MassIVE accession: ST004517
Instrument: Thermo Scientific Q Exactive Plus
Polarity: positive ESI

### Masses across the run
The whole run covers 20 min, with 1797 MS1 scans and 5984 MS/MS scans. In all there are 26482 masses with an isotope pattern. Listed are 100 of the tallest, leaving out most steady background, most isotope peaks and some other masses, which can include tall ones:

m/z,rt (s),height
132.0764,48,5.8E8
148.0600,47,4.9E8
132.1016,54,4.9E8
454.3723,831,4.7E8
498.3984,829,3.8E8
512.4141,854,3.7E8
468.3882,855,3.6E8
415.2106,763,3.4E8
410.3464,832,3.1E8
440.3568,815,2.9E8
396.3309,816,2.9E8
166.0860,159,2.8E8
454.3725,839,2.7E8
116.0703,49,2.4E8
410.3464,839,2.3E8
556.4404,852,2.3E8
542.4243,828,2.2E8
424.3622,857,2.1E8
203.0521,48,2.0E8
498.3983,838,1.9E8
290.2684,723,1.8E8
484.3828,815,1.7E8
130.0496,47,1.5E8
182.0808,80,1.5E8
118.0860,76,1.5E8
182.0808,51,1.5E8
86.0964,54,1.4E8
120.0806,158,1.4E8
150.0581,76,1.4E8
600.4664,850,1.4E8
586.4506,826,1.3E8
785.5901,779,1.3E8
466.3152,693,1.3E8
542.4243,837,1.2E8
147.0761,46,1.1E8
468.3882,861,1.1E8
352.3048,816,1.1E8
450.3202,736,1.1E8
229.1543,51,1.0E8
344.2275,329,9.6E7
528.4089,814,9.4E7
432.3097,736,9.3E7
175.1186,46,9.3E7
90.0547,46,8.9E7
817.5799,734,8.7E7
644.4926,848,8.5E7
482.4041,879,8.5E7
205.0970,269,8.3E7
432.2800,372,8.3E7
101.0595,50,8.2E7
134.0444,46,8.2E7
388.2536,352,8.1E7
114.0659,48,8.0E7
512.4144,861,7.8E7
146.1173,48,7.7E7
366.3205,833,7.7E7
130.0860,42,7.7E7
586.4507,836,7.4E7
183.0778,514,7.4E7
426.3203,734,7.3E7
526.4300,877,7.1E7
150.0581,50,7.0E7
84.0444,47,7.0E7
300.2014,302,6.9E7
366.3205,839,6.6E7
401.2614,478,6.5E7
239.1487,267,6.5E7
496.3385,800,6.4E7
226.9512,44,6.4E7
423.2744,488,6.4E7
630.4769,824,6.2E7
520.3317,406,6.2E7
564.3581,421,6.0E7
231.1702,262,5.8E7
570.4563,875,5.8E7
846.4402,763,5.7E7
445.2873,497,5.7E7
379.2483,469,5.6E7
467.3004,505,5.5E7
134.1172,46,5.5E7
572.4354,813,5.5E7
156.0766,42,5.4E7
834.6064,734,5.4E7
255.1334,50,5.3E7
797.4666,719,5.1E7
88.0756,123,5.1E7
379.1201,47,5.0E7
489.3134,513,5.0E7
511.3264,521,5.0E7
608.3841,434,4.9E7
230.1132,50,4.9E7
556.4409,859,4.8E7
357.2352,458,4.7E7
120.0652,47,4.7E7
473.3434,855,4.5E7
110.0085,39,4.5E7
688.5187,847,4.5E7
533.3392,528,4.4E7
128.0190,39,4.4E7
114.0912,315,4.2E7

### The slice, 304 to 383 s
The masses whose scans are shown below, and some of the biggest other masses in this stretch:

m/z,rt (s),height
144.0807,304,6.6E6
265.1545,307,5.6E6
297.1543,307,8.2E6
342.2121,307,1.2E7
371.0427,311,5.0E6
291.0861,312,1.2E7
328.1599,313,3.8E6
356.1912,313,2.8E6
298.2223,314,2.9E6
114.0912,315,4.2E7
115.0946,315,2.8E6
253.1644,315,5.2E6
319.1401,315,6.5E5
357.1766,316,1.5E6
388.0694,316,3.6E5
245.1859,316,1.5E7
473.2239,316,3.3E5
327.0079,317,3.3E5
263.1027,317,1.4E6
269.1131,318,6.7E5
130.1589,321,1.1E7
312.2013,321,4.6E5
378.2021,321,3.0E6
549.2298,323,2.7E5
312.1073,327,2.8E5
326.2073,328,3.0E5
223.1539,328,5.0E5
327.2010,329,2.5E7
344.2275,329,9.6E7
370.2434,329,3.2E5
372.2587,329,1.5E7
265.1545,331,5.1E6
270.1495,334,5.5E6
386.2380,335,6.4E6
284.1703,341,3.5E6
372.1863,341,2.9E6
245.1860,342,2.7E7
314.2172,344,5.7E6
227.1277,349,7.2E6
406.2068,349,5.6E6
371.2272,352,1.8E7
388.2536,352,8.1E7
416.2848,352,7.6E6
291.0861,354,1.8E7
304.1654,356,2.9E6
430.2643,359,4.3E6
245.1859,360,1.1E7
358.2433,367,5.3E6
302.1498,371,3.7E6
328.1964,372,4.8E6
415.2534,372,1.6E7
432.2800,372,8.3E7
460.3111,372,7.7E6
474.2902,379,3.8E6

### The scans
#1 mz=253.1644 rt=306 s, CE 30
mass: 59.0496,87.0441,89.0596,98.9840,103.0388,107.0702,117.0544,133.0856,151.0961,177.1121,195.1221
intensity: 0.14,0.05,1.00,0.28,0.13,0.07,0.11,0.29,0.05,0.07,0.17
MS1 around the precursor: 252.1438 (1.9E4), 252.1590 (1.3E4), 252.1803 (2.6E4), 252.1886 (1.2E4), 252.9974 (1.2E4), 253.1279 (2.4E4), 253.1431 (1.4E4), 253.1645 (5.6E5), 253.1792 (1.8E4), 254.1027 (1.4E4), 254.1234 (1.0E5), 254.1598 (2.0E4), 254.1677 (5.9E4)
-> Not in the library, but it fragments like Tetraethyleneglycol monobutyl ether (CCCCOCCOCCOCCOCCO) offset by +1.9793 = +O -CH2. So [M+H]+ of C11H24O6. Treat the relationship as a lead only.
Peaks:
  195.1221: C8H19O5+ loss of C3H6O
  177.1121: C8H17O4+ loss of C3H8O2
  151.0961: C6H15O4+
  107.0702: C4H11O3+
  89.0596: C4H9O2+
  87.0441: C4H7O2+
  59.0496: C3H7O+

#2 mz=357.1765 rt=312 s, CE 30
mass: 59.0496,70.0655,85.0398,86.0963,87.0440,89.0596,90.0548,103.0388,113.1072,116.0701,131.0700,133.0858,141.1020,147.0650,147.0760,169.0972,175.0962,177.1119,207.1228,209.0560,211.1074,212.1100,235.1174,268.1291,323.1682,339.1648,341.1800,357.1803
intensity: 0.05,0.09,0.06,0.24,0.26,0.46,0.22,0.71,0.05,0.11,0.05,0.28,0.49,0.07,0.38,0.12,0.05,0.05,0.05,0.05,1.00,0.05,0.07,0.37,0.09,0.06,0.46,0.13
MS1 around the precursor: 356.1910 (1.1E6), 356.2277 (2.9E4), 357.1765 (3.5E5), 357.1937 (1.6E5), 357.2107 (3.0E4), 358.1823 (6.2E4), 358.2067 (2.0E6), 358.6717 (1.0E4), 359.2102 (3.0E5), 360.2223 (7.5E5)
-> Likely formula C15H24N4O6 ([M+H]+, ion C15H25N4O6+). (p = 0.97). Likely class: Carboxylic acids and derivatives.
Peaks:
  357.1803: precursor
  339.1648: C15H23N4O5+ loss of H2O
  268.1291: C12H18N3O4+ loss of C3H7NO2
  235.1174: C10H19O6+
  211.1074: C10H15N2O3+
  209.0560: C9H9N2O4+
  177.1119: C8H17O4+
  175.0962: C8H15O4+
  169.0972: C8H13N2O2+
  147.0760: C5H11N2O3+
  147.0650: C6H11O4+
  141.1020: C7H13N2O+
  131.0700: C6H11O3+
  116.0701: C5H10NO2+
  113.1072: C6H13N2+
  103.0388: C4H7O3+
  90.0548: C3H8NO2+
  89.0596: C4H9O2+
  87.0440: C4H7O2+
  86.0963: C5H12N+
  85.0398: C3H5N2O+
  70.0655: C4H8N+
  59.0496: C3H7O+

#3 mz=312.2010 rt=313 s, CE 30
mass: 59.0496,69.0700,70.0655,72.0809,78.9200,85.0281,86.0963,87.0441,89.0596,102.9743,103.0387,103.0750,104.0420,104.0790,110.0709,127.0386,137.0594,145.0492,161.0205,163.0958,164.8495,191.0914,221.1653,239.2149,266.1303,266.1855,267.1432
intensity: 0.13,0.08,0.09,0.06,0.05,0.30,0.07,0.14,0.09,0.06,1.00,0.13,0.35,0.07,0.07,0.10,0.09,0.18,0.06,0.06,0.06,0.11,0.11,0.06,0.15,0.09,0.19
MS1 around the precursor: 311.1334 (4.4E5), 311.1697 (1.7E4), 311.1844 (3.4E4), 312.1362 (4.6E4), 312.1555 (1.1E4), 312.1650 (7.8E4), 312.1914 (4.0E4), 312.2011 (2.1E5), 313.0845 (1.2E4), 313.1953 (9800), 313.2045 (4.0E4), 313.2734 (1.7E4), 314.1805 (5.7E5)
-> Best ion formula, uncertain: C13H30NO7+. The call may need more than this one scan. (p = 0.57).
Peaks:
  267.1432: C11H23O7+ loss of C2H7N
  163.0958: C7H15O4+
  145.0492: C6H9O4+
  137.0594: C8H9O2+
  127.0386: C6H7O3+
  103.0750: C5H11O2+
  103.0387: C4H7O3+
  89.0596: C4H9O2+
  87.0441: C4H7O2+
  85.0281: C4H5O2+
  69.0700: C5H9+
  59.0496: C3H7O+
Possible structures for C13H26O7 [M+NH4]+ (probability):
  0.12 CC(=O)COCCOCCOCCOCCOCCO
  0.88 not listed

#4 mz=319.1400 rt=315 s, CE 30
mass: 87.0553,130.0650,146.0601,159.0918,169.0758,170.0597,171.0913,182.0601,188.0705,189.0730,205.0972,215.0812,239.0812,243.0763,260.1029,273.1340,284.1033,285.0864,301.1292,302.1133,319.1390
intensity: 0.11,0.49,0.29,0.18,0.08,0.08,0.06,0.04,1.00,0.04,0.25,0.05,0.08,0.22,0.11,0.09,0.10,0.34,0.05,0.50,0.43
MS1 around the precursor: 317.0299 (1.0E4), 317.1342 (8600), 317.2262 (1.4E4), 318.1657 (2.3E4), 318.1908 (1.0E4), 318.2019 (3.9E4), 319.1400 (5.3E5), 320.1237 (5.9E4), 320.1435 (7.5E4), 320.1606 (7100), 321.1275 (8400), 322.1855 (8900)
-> [M+H]+ of C15H18N4O4; probably Asn-Trp, NC(=O)CC(N)C(=O)NC(Cc1c[nH]c2ccccc12)C(=O)O or a near isomer. (p = 0.72).
Peaks:
  319.1390: precursor
  302.1133: C15H16N3O4+ loss of NH3
  301.1292: C15H17N4O3+ loss of H2O
  284.1033: C15H14N3O3+ loss of H2O + NH3
  273.1340: C14H17N4O2+ loss of CH2O2
  260.1029: C13H14N3O3+ loss of C2H5NO
  243.0763: C13H11N2O3+ loss of C2H8N2O
  239.0812: C14H11N2O2+
  215.0812: C12H11N2O2+
  205.0972: C11H13N2O2+
  188.0705: C11H10NO2+
  182.0601: C12H8NO+
  171.0913: C11H11N2+
  170.0597: C11H8NO+
  169.0758: C11H9N2+
  159.0918: C10H11N2+
  146.0601: C9H8NO+
  130.0650: C9H8N+
  87.0553: C3H7N2O+

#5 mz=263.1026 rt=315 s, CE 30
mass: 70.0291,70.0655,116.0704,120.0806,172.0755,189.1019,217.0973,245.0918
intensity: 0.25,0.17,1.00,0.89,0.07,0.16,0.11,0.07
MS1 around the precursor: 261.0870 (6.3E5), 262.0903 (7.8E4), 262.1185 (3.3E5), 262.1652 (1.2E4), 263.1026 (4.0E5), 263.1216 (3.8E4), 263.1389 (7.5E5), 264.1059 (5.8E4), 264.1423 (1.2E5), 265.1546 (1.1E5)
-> Likely formula C13H14N2O4 ([M+H]+, ion C13H15N2O4+). (p = 0.86) Likely class: Carboxylic acids and derivatives. The spectrum may be mixed.
Peaks:
  245.0918: C13H13N2O3+ loss of H2O
  217.0973: C12H13N2O2+ loss of CH2O2
  189.1019: C11H13N2O+ loss of C2H2O3
  172.0755: C11H10NO+ loss of C2H5NO3
  120.0806: C8H10N+
  116.0704: C5H10NO2+
  70.0655: C4H8N+
  70.0291: C3H4NO+
Possible structures (probability):
  0.33 O=C(O)CC1NC(=O)C(Cc2ccccc2)NC1=O as [M+H]+
  0.06 5-benzyl-1-methyl-3,6-dioxopiperazine-2-carboxylic acid, CN1C(=O)C(Cc2ccccc2)NC(=O)C1C(=O)O as [M+H]+
  0.06 Asp-Phe, NC(CC(=O)O)C(=O)NC(Cc1ccccc1)C(=O)O as [M+H-H2O]+
  0.05 6-amino-3-benzyl-1,4-oxazocane-2,5,8-trione, NC1CC(=O)OC(=O)C(Cc2ccccc2)NC1=O as [M+H]+
  0.50 not listed

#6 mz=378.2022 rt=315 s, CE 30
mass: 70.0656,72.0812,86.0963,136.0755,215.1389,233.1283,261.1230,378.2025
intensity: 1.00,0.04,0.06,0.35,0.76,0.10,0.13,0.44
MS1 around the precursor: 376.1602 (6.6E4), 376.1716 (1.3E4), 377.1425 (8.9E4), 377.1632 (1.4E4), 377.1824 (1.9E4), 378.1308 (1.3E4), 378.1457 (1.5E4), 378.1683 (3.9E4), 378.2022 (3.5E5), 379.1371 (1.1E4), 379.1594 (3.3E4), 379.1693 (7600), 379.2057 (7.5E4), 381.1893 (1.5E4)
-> Tentatively Tyr-Pro-Val, CC(C)C(NC(=O)C1CCCN1C(=O)C(N)Cc1ccc(O)cc1)C(=O)O or a related isomer (C19H27N3O5, [M+H]+). (p = 0.70).
Peaks:
  378.2025: precursor
  261.1230: C14H17N2O3+
  233.1283: C13H17N2O2+
  215.1389: C10H19N2O3+
  136.0755: C8H10NO+
  86.0963: C5H12N+
  72.0812: C4H10N+
  70.0656: C4H8N+

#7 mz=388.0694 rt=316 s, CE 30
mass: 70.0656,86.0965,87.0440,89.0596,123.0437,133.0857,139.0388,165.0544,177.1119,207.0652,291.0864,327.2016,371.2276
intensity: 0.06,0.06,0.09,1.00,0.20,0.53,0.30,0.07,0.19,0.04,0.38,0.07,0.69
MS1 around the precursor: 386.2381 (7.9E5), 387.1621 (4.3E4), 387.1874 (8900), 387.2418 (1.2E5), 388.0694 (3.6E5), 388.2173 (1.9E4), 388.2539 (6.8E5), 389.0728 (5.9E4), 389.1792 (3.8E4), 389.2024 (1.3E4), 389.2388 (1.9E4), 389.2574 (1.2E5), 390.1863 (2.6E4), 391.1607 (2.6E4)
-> Composition C15H18NO9S+; not identified further. Another ion of the same compound would help confirm this. (p = 0.98).
Peaks:
  291.0864: C15H15O6+ loss of H3NO3S
  207.0652: C11H11O4+
  165.0544: C9H9O3+
  139.0388: C7H7O3+
  123.0437: C7H7O2+
  89.0596: C4H9O2+
  87.0440: C4H7O2+

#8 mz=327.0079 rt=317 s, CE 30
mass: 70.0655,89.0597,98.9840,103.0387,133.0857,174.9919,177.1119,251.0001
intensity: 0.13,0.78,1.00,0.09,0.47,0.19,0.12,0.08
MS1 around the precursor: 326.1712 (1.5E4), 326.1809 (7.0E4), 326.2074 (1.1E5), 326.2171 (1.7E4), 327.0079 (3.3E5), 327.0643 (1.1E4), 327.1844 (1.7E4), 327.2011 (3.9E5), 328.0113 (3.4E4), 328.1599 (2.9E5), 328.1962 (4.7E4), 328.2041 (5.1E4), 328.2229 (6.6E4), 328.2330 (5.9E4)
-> By mass alone: 103.0387 C4H7O3+, 89.0597 C4H9O2+, 70.0655 C4H8N+. Possible markers: 89.0597 (polyethylene glycol unit). The spectrum may be mixed.

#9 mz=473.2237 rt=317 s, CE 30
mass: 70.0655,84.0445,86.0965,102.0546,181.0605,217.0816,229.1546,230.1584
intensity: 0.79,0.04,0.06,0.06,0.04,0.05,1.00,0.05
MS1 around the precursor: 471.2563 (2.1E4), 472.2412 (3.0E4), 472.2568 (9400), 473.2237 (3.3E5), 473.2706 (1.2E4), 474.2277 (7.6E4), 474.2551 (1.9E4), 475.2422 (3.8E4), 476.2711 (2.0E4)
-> Candidate ion formulas, none certain: C20H33N4O9+, score 0.20. By mass alone: 102.0546 C4H8NO2+, 86.0965 C5H12N+, 70.0655 C4H8N+. Possible markers: 70.0655 (proline immonium).

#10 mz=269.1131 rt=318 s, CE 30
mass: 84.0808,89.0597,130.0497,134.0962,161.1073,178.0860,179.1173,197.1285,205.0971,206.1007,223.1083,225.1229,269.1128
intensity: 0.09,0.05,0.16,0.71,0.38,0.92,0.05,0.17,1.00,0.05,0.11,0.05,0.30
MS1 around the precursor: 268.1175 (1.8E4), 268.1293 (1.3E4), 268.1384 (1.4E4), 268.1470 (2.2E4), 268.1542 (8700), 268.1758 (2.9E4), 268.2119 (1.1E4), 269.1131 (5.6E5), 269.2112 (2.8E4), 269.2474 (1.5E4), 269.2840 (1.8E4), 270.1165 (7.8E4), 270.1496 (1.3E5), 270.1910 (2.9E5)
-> Likely formula C12H16N2O5 ([M+H]+, ion C12H17N2O5+). (p = 0.98). Likely class: Carboxylic acids and derivatives.
Peaks:
  269.1128: precursor
  225.1229: C11H17N2O3+ loss of CO2
  223.1083: C11H15N2O3+ loss of CH2O2
  205.0971: C11H13N2O2+ loss of CH2O2 + H2O
  197.1285: C10H17N2O2+ loss of C2O3
  179.1173: C10H15N2O+ loss of C2H2O4
  178.0860: C10H12NO2+ loss of C2H5NO3
  161.1073: C10H13N2+
  134.0962: C9H12N+
  130.0497: C5H8NO3+
  89.0597: C4H9O2+
  84.0808: C5H10N+
Possible structures for C12H16N2O5 [M+H]+ (probability):
  0.18 NC(CCCCn1c(C=O)ccc1C(=O)O)C(=O)O (in silico)
  0.82 not listed

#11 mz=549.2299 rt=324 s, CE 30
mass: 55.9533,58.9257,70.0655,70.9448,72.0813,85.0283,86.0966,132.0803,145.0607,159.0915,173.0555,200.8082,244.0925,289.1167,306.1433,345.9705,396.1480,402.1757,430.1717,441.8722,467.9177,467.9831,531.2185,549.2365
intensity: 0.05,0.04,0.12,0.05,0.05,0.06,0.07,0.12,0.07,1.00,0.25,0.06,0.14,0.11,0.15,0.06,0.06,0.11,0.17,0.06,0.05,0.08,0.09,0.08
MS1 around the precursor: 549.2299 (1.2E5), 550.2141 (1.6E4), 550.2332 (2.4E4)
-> Candidate ion formulas, none certain: C22H38N4O10P+, score 0.30; C24H33N6O9+, score 0.21. By mass alone: 173.0555 C6H9N2O4+, 159.0915 C10H11N2+, 145.0607 C5H9N2O3+, 132.0803 C9H10N+, 86.0966 C5H12N+, 85.0283 C4H5O2+, 72.0813 C4H10N+, 70.0655 C4H8N+. Possible markers: 159.0915 (tryptophan immonium).

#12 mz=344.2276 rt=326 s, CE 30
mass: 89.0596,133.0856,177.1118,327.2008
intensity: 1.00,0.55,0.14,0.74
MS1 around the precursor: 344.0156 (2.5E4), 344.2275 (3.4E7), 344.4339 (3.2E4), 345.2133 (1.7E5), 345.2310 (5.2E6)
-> [M+NH4]+ of C14H30O8: heptaethylene glycol, OCCOCCOCCOCCOCCOCCOCCO. (p = 0.96).
Peaks:
  327.2008: C14H31O8+ loss of NH3
  177.1118: C8H17O4+ from *CCOCCOCCOCCO
  89.0596: C4H9O2+ from *CCOCCO
Possible structures for C14H30O8 [M+NH4]+ (probability):
  0.96 heptaethylene glycol, OCCOCCOCCOCCOCCOCCOCCO
  0.04 not listed

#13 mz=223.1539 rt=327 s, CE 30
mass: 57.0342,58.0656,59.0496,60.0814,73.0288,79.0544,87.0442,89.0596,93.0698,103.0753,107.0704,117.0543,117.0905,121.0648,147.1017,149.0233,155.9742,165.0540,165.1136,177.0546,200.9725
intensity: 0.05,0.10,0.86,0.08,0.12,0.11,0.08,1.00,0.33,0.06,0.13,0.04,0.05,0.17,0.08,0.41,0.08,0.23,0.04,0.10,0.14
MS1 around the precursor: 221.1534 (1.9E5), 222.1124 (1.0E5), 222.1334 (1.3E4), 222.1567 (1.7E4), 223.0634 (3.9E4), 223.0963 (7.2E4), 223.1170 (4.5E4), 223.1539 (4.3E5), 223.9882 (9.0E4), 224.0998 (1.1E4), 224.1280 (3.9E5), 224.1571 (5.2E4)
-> Likely formula C10H22O5 ([M+H]+, ion C10H23O5+). (p = 0.96). Likely class: Organooxygen compounds.
Peaks:
  147.1017: C7H15O3+ loss of C3H8O2
  121.0648: C8H9O+
  117.0905: C6H13O2+
  117.0543: C5H9O3+
  107.0704: C4H11O3+
  103.0753: C5H11O2+
  93.0698: C7H9+
  89.0596: C4H9O2+
  87.0442: C4H7O2+
  79.0544: C6H7+
  73.0288: C3H5O2+
  59.0496: C3H7O+
  57.0342: C3H5O+
Possible structures for C10H22O5 [M+H]+ (probability):
  0.13 CC(O)COC(C)COCCOCCO (in silico)
  0.04 2-[2-[2-(2-hydroxyethoxy)ethoxy]propoxy]propan-1-ol, CC(CO)OCC(C)OCCOCCO
  0.04 Tetraglyme, COCCOCCOCCOCCOC
  0.79 not listed

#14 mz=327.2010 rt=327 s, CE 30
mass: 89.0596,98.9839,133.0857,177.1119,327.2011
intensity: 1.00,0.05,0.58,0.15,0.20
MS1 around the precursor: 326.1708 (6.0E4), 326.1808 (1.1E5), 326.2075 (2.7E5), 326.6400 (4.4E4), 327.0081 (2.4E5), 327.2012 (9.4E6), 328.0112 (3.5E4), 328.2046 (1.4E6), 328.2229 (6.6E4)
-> Comes out with scan 12, and the two masses fit one molecule, C14H30O8, as [M+NH4]+ there and [M+H]+ here. That would make the ion C14H31O8+.
Peaks:
  327.2011: precursor
  177.1119: C8H17O4+
  89.0596: C4H9O2+

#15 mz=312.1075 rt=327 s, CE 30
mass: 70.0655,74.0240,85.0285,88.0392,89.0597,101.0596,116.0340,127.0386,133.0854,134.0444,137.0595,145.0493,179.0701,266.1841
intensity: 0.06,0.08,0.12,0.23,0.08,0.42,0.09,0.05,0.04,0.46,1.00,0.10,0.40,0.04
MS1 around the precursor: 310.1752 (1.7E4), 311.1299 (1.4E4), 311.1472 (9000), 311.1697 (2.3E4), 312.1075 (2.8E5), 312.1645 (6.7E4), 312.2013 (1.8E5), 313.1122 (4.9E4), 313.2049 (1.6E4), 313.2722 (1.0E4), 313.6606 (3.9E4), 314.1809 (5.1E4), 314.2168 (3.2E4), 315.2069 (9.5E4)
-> Likely formula C14H17NO7 ([M+H]+, ion C14H18NO7+). (p = 0.95). Likely class: Carboxylic acids and derivatives.
Peaks:
  179.0701: C10H11O3+
  145.0493: C6H9O4+
  137.0595: C8H9O2+
  134.0444: C4H8NO4+
  127.0386: C6H7O3+
  116.0340: C4H6NO3+
  101.0596: C5H9O2+
  89.0597: C4H9O2+
  88.0392: C3H6NO2+
  85.0285: C4H5O2+
  74.0240: C2H4NO2+
  70.0655: C4H8N+
Possible structures for C14H17NO7 [M+H]+ (probability):
  0.17 COc1cc(CCC(=O)NC(CC(=O)O)C(=O)O)ccc1O (in silico)
  0.83 not listed

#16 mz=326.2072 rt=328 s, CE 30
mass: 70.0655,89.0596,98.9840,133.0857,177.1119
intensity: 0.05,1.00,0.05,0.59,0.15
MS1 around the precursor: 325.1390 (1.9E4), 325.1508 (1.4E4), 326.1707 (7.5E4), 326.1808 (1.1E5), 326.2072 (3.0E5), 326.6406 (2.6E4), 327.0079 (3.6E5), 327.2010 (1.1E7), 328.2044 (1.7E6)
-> Best ion formula, uncertain: C16H28N3O4+. (p = 0.58).
Peaks:
  70.0655: C4H8N+

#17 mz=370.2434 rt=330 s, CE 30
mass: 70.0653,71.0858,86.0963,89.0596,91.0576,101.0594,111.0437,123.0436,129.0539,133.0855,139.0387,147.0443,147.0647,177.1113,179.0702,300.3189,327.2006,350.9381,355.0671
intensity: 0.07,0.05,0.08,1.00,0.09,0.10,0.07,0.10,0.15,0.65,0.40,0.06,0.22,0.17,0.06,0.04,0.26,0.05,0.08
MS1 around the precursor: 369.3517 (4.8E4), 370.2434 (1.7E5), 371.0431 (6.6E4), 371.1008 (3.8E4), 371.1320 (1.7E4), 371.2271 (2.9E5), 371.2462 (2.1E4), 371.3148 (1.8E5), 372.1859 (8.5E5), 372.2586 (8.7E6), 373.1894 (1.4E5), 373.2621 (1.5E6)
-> Composition C16H36NO8+; not identified further. Another ion of the same compound would help confirm this. (p = 0.94).
Peaks:
  327.2006: C14H31O8+ loss of C2H5N
  179.0702: C10H11O3+
  177.1113: C8H17O4+
  147.0647: C6H11O4+
  147.0443: C9H7O2+
  139.0387: C7H7O3+
  129.0539: C6H9O3+
  123.0436: C7H7O2+
  111.0437: C6H7O2+
  101.0594: C5H9O2+
  89.0596: C4H9O2+
  86.0963: C5H12N+
  71.0858: C5H11+
  70.0653: C4H8N+

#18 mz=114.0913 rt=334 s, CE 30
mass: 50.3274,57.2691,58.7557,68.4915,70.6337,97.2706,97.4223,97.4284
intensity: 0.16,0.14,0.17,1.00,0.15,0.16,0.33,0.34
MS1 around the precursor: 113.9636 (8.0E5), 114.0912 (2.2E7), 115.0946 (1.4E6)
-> Best ion formula, uncertain: C6H12NO+. This scan alone may not settle the call. Some main peaks are unassigned, so the spectrum may be mixed.

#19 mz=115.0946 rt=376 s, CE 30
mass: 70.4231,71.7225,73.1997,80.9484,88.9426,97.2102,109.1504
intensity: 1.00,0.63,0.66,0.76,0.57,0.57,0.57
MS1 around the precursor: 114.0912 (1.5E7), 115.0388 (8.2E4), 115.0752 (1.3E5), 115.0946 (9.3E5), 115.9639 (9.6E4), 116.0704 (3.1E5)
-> Best ion formula, uncertain: C6H12NO+. What was isolated is the M+1 isotope of that ion.

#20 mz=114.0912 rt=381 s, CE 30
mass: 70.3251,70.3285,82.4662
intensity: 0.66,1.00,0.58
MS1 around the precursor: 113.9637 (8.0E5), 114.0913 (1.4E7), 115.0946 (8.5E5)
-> Best ion formula, uncertain: C6H12NO+. This scan alone may not settle the call. Some main peaks are unassigned, so the spectrum may be mixed.

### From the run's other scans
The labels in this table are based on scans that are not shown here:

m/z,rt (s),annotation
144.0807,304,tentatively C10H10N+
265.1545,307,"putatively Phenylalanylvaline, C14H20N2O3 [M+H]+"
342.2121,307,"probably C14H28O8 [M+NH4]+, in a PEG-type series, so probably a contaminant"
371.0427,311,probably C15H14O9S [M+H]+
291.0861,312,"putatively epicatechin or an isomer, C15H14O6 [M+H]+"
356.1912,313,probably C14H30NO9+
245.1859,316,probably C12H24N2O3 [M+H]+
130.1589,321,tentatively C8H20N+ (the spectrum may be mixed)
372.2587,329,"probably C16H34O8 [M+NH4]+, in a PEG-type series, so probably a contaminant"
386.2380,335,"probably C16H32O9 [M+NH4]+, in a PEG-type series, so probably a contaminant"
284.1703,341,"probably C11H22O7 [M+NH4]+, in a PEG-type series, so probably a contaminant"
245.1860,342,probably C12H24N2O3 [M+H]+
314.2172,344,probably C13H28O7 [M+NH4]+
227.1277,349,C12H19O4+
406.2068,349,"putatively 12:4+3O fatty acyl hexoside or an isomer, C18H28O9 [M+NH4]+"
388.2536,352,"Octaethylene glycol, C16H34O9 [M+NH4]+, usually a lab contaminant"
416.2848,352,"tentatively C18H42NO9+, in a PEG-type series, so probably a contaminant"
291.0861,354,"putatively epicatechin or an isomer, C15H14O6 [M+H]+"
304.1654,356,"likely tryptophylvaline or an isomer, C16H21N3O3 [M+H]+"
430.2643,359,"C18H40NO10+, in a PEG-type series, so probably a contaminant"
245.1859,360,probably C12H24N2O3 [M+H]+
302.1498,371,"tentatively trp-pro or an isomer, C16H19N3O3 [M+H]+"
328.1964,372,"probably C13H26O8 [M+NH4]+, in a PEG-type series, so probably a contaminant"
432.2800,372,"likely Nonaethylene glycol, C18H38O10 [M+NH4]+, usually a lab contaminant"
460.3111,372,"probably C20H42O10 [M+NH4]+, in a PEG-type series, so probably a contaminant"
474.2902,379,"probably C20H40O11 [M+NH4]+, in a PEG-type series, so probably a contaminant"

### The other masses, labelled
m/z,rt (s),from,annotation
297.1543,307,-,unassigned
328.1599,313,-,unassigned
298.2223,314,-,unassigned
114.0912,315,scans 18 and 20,tentatively C6H12NO+ (the spectrum may be mixed)
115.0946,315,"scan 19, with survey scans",probably an isotope peak of 114.0912
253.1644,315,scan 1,probably C11H24O6 [M+H]+
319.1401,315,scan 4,"likely Asn-Trp or an isomer, C15H18N4O4 [M+H]+"
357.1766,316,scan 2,probably C15H24N4O6 [M+H]+
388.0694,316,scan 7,probably C15H18NO9S+
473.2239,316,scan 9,unassigned
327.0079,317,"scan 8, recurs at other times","unassigned (perhaps background, or a peak's tail)"
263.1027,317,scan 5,probably C13H14N2O4 [M+H]+ (the spectrum may be mixed)
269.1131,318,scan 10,probably C12H16N2O5 [M+H]+
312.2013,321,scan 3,tentatively C13H30NO7+
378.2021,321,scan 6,"tentatively Tyr-Pro-Val or an isomer, C19H27N3O5 [M+H]+"
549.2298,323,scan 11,unassigned
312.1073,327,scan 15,probably C14H17NO7 [M+H]+
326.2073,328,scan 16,tentatively C16H28N3O4+
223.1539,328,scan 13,probably C10H22O5 [M+H]+
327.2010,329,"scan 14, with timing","probably [M+H]+ of the molecule that gives 344.2275 (heptaethylene glycol), usually a lab contaminant"
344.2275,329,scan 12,"heptaethylene glycol, C14H30O8 [M+NH4]+, usually a lab contaminant"
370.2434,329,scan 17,probably C16H36NO8+
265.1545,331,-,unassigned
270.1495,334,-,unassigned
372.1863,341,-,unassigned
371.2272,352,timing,"probably [M+H]+ of the molecule that gives 388.2536 (Octaethylene glycol), usually a lab contaminant"
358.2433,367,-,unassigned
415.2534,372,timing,"probably [M+H]+ of the molecule that gives 432.2800 (likely Nonaethylene glycol), usually a lab contaminant"

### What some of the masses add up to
- At 329 s, 2 masses probably come from one molecule, heptaethylene glycol (C14H30O8), usually a lab contaminant: 344.2275 [M+NH4]+ and 327.2010 [M+H]+.
- At 352 s, 2 masses probably come from one molecule, Octaethylene glycol (C16H34O9), usually a lab contaminant: 388.2536 [M+NH4]+ and 371.2272 [M+H]+.
- At 372 s, 2 masses probably come from one molecule, likely Nonaethylene glycol (C18H38O10), usually a lab contaminant: 432.2800 [M+NH4]+ and 415.2534 [M+H]+.